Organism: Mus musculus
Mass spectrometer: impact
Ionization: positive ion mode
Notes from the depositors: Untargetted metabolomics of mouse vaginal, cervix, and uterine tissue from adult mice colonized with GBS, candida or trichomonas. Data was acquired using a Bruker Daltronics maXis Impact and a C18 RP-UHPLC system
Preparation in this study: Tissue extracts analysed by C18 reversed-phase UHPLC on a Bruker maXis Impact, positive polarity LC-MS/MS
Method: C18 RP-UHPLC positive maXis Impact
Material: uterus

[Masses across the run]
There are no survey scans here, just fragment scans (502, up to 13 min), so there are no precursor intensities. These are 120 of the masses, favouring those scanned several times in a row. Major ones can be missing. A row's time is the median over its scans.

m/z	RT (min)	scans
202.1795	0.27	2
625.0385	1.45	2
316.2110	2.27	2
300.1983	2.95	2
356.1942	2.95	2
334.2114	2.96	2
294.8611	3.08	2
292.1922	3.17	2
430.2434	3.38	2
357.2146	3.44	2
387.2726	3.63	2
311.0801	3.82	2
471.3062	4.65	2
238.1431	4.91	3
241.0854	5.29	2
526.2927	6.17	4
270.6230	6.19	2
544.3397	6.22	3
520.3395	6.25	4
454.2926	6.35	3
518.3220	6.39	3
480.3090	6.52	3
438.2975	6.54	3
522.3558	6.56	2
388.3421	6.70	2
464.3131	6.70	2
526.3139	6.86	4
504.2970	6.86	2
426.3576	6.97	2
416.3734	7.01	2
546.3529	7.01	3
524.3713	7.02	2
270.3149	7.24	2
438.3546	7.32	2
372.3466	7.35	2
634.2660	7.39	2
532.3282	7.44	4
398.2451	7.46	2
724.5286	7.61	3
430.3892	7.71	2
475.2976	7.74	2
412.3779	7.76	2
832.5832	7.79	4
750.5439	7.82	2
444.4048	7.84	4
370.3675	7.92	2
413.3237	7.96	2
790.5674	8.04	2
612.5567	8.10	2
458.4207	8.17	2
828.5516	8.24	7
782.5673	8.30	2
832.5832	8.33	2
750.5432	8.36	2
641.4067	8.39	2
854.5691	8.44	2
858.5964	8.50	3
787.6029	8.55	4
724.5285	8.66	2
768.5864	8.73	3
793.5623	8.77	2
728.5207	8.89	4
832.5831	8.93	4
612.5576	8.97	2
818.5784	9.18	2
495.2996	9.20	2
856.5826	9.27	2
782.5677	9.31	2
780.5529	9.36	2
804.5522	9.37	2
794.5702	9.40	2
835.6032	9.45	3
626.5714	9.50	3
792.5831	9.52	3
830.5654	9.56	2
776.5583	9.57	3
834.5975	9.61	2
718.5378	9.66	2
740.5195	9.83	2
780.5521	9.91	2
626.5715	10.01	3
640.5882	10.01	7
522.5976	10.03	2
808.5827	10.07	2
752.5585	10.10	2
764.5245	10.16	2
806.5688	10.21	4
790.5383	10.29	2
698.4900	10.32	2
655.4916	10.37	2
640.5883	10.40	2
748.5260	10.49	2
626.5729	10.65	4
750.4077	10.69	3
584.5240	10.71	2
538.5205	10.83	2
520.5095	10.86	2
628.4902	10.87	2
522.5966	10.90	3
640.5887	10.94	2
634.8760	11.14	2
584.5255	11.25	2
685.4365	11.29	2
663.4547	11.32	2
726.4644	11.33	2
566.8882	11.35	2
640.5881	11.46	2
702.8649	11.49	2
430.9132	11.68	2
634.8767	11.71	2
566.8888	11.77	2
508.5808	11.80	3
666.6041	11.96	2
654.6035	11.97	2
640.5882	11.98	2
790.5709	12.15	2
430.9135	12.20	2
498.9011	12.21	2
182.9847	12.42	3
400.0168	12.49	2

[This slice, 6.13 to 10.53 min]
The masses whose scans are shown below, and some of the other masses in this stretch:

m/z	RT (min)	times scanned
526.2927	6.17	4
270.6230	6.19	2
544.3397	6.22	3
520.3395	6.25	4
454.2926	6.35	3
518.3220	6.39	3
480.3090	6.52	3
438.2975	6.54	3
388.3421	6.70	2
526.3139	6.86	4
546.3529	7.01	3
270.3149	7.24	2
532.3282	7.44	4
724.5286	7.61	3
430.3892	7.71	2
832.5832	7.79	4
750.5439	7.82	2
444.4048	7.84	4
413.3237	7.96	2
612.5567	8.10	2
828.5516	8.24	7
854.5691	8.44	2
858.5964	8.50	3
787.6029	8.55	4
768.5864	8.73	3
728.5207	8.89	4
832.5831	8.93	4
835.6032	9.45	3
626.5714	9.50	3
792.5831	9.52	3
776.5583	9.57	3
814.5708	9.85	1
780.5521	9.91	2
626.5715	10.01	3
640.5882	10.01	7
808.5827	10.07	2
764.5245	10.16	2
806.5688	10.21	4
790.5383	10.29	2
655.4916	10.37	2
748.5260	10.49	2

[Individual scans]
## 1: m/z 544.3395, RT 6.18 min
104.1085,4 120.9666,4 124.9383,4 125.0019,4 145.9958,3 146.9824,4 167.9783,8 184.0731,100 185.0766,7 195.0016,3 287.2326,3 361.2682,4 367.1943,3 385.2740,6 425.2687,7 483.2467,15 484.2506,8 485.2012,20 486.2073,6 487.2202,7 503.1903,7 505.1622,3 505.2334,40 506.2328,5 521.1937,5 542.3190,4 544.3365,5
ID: Likely the lipid LPC 20:4 or its isomer PC O-20:4 (C28H50NO7P, [M+H]+). Confidence 0.74.
Assigned peaks: 385.2740: C25H37O3+; 425.2687: C27H37O4+; 544.3365: C28H51NO7P+ precursor

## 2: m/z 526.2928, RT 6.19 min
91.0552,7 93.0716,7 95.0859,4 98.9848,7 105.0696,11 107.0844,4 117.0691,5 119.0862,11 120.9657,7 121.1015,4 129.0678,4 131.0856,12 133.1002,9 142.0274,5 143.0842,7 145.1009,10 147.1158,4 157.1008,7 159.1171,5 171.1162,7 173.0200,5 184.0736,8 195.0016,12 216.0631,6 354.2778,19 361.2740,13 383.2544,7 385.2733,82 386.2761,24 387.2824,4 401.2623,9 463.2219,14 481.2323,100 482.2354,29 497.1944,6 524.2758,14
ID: Best ion formula, uncertain: C27H45NO7P+. Confidence 0.84. Likely class: Glycerophospholipids.
Assigned peaks: 95.0859: C7H11+; 98.9848: H4O4P+; 105.0696: C8H9+; 107.0844: C8H11+; 117.0691: C9H9+; 119.0862: C9H11+; 121.1015: C9H13+; 131.0856: C10H11+; 133.1002: C10H13+; 145.1009: C11H13+; 147.1158: C11H15+; 157.1008: C12H13+; 159.1171: C12H15+; 171.1162: C13H15+; 173.0200: C3H10O6P+; 216.0631: C5H15NO6P+; 361.2740: C23H37O3+; 383.2544: C18H40O6P+; 385.2733: C25H37O3+; 463.2219: C25H36O6P+; 481.2323: C25H38O7P+ (C2H7N lost)

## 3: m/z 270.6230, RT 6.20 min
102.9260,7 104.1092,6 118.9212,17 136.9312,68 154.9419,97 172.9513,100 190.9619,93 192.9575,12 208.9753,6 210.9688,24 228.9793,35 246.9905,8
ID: Likely inorganic or metal-containing ion. Confidence 0.80.

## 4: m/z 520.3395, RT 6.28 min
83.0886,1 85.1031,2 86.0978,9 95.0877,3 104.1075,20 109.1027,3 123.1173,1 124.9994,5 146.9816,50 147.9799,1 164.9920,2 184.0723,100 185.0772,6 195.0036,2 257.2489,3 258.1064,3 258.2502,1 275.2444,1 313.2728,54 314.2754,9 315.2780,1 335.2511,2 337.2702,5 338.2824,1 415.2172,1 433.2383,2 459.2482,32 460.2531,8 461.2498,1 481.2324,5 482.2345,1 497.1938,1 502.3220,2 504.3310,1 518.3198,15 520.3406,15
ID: Likely the lipid LPC 18:2 (C26H50NO7P, [M+H]+). A better scan would help confirm this. Confidence 0.71.
Assigned peaks: 104.1075: C5H14NO+; 124.9994: C2H6O4P+; 313.2728: C19H37O3+; 520.3406: C26H51NO7P+ precursor

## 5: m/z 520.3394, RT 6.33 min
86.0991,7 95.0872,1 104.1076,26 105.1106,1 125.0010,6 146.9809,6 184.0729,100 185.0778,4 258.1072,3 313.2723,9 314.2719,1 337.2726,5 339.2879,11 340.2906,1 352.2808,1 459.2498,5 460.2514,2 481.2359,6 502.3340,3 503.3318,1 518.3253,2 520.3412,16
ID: A weak lead: LPC 18:2, C26H50NO7P, [M+H]+. Confidence 0.54.
Assigned peaks: 104.1076: C5H14NO+; 313.2723: C19H37O3+; 337.2726: C21H37O3+; 339.2879: C21H39O3+; 520.3412: C26H51NO7P+ precursor

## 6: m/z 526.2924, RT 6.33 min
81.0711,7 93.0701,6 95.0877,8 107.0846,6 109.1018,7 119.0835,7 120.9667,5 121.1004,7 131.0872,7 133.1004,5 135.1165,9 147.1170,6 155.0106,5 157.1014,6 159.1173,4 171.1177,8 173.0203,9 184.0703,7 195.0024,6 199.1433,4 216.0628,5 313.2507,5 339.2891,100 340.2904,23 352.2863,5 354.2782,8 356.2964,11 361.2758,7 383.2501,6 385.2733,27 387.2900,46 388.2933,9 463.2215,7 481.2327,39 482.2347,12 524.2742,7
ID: Best ion formula, uncertain: C27H45NO7P+. A better scan would help confirm this. Confidence 0.75.
Assigned peaks: 93.0701: C7H9+; 107.0846: C8H11+; 109.1018: C8H13+; 121.1004: C9H13+; 133.1004: C10H13+; 135.1165: C10H15+; 147.1170: C11H15+; 155.0106: C3H8O5P+; 157.1014: C12H13+; 159.1173: C12H15+; 173.0203: C3H10O6P+; 216.0628: C5H15NO6P+; 313.2507: C22H33O+; 339.2891: C21H39O3+; 385.2733: C25H37O3+; 387.2900: C25H39O3+; 481.2327: C25H38O7P+ (C2H7N lost)

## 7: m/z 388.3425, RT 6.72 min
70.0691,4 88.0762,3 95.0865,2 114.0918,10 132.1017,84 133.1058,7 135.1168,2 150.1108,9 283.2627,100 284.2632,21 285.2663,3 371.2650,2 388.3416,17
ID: [M+H]+ of C22H45NO4; probably 2-[bis(2-hydroxyethyl)amino]ethyl hexadecanoate, CCCCCCCCCCCCCCCC(=O)OCCN(CCO)CCO or a near isomer. Confidence 0.71. Likely class: Fatty Acyls.
Assigned peaks: 114.0918: C6H12NO+; 132.1017: C6H14NO2+; 283.2627: C18H35O2+; 388.3416: C22H46NO4+ precursor

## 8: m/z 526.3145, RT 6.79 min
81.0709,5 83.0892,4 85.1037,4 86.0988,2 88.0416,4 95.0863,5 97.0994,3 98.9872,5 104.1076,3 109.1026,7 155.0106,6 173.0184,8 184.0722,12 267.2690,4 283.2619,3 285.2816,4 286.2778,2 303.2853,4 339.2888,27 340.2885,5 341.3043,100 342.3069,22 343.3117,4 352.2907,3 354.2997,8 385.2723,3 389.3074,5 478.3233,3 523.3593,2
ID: A weak lead: LPS 18:0, C24H48NO9P, [M+H]+. Confidence 0.58.
Assigned peaks: 95.0863: C7H11+; 155.0106: C3H8O5P+; 267.2690: C18H35O+; 339.2888: C21H39O3+; 341.3043: C21H41O3+; 354.2997: C21H40NO3+

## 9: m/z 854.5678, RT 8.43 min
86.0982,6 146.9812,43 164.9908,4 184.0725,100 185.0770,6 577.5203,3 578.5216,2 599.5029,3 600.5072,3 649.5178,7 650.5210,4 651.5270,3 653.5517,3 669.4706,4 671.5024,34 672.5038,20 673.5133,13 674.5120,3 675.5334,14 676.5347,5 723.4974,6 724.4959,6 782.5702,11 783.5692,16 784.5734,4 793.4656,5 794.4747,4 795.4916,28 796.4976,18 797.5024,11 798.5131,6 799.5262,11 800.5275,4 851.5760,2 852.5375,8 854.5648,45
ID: Ion formula C48H82NNaO8P+; adduct and structure open. Confidence 0.97. Likely class: Glycerophospholipids.
Assigned peaks: 146.9812: C2H5NaO4P+; 650.5210: C37H74NNaO4P+; 795.4916: C45H73NaO8P+ (C3H9N lost); 796.4976: C45H74NaO8P+•; 854.5648: C48H82NNaO8P+ precursor

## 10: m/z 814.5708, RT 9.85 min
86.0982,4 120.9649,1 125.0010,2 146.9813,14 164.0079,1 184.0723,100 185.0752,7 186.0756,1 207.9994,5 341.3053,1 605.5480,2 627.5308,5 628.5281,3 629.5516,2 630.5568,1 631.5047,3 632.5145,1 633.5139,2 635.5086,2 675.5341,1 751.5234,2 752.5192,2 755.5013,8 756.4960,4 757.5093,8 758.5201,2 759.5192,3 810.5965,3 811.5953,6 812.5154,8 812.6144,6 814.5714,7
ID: Ion formula C46H82NNaO7P+; adduct and structure open. Confidence 0.96. Likely class: Glycerophospholipids. This ion alone may not settle the call.
Assigned peaks: 146.9813: C2H5NaO4P+; 627.5308: C39H72NaO4+; 755.5013: C43H73NaO7P+ (C3H9N lost); 756.4960: C42H72NNaO7P+ (C4H10 lost); 814.5714: C46H82NNaO7P+ precursor

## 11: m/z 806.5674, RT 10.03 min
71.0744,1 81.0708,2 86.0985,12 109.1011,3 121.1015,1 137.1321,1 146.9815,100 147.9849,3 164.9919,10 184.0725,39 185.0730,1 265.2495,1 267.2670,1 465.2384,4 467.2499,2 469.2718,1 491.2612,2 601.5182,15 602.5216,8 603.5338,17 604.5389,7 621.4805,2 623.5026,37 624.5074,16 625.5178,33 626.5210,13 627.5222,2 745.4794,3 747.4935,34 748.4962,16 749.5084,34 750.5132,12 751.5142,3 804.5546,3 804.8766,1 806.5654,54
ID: Best ion formula, uncertain: C46H81NO8P+. Confidence 0.63. Likely class: Glycerophospholipids.
Assigned peaks: 601.5182: C39H69O4+; 603.5338: C39H71O4+; 747.4935: C43H72O8P+ (C3H9N lost); 749.5084: C43H74O8P+ (C3H7N lost); 806.5654: C46H81NO8P+ precursor

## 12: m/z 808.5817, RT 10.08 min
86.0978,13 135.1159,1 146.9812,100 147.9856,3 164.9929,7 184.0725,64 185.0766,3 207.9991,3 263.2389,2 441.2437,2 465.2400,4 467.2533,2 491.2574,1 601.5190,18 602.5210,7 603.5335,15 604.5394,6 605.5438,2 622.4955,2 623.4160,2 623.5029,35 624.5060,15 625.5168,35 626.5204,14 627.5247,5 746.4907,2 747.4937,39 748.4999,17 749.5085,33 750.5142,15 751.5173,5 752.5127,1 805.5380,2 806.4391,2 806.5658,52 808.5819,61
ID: Ion formula C44H84NNaO8P+; adduct and structure open. Confidence 0.90. Likely class: Glycerophospholipids. A better scan would help confirm this.
Assigned peaks: 146.9812: C2H5NaO4P+; 164.9929: C2H7NaO5P+; 749.5085: C41H75NaO8P+ (C3H9N lost); 808.5819: C44H84NNaO8P+ precursor

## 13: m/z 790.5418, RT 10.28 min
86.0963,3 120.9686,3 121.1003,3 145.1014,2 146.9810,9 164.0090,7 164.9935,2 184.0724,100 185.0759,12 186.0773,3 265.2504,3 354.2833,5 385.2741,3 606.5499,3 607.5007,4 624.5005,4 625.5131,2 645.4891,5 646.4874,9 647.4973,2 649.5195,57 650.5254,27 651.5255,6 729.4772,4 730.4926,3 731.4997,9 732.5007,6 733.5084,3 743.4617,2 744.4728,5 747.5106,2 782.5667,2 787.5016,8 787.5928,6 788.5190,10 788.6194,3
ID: Ion formula C45H77NO8P+; adduct and structure open. Confidence 1.00.
Assigned peaks: 645.4891: C43H65O4+; 649.5195: C43H69O4+; 731.4997: C43H72O7P+ (C2H5NO lost)

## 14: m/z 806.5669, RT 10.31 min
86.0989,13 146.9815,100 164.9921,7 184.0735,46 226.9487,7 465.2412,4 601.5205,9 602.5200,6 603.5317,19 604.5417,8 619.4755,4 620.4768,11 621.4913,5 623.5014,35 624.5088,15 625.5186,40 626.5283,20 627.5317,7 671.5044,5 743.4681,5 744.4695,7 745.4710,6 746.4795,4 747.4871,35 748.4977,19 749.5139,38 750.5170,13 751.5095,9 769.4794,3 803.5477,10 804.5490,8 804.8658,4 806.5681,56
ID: Best ion formula, uncertain: C46H81NO8P+.

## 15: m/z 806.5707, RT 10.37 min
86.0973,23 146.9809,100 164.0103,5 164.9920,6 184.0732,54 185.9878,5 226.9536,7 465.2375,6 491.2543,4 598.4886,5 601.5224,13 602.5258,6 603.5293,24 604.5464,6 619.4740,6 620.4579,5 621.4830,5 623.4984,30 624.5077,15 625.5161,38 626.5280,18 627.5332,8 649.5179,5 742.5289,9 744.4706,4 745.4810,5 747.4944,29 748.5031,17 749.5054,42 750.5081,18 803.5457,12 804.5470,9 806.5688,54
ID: Best ion formula, uncertain: C46H81NO8P+. Confidence 0.63. Likely class: Glycerophospholipids.
Assigned peaks: 86.0973: C5H12N+; 164.0103: C4H7NO4P+; 465.2375: C25H38O6P+; 601.5224: C42H67NO+•; 604.5464: C42H70NO+; 621.4830: C34H70O7P+; 623.4984: C34H72O7P+; 747.4944: C43H72O8P+ (C3H9N lost); 748.5031: C43H73O8P+•; 806.5688: C46H81NO8P+ precursor

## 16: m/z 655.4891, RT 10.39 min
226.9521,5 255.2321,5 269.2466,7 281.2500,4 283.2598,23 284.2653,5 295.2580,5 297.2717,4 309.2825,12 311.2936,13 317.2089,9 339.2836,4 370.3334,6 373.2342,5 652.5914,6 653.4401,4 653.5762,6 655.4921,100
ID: Best ion formula, uncertain: C39H68NaO6+. A better scan would help confirm this.

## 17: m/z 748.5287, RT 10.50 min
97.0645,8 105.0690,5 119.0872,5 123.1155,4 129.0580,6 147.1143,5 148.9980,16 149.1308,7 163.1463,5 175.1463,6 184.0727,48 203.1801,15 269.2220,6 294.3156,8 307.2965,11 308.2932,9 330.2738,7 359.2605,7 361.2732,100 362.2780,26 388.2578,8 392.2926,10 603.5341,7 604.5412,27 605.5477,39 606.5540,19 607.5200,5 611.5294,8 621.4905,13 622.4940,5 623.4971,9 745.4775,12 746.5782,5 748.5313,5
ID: Best ion formula, uncertain: C43H75NO7P+. Confidence 0.80. Likely class: Glycerophospholipids.
Assigned peaks: 97.0645: C6H9O+; 105.0690: C8H9+; 203.1801: C15H23+; 294.3156: C20H40N+; 308.2932: C20H38NO+; 361.2732: C23H37O3+; 603.5341: C39H71O4+; 604.5412: C39H72O4+•; 605.5477: C39H73O4+; 607.5200: C38H72O3P+; 621.4905: C37H68NO4P+•; 748.5313: C43H75NO7P+ precursor

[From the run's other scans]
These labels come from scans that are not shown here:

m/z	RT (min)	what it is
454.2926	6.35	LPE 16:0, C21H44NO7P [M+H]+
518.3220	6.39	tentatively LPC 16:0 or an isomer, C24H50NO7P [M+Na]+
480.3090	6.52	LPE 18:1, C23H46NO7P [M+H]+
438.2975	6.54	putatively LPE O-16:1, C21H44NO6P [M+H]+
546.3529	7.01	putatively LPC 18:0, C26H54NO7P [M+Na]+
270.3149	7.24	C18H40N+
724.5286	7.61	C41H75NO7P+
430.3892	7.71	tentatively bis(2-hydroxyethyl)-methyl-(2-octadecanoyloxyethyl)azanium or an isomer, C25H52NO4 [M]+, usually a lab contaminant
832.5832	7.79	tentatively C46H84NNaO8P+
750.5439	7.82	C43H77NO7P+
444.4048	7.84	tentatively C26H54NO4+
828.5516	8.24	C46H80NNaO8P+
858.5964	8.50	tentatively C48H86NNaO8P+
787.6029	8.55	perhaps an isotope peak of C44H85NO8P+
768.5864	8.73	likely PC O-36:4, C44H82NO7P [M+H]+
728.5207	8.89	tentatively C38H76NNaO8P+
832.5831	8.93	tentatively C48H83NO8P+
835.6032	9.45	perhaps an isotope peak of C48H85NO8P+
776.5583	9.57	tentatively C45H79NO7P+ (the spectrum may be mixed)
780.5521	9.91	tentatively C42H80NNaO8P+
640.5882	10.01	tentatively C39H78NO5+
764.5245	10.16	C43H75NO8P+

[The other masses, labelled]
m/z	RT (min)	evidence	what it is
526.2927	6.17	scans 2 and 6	tentatively C27H45NO7P+
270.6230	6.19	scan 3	probably an inorganic or metal-containing ion
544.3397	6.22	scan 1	likely LPC 20:4 or its isomer PC O-20:4, C28H50NO7P [M+H]+
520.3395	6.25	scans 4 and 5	likely LPC 18:2, C26H50NO7P [M+H]+
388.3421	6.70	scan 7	likely 2-[bis(2-hydroxyethyl)amino]ethyl hexadecanoate or an isomer, C22H45NO4 [M+H]+, usually a lab contaminant
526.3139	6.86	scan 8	tentatively LPS 18:0, C24H48NO9P [M+H]+
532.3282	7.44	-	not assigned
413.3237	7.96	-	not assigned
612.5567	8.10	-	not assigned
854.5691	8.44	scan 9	C48H82NNaO8P+
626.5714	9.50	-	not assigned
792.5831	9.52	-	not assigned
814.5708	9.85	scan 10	probably C46H82NNaO7P+
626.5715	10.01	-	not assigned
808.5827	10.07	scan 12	probably C44H84NNaO8P+
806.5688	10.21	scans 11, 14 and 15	tentatively C46H81NO8P+
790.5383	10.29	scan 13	C45H77NO8P+
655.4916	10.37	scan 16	tentatively C39H68NaO6+
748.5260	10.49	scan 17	tentatively C43H75NO7P+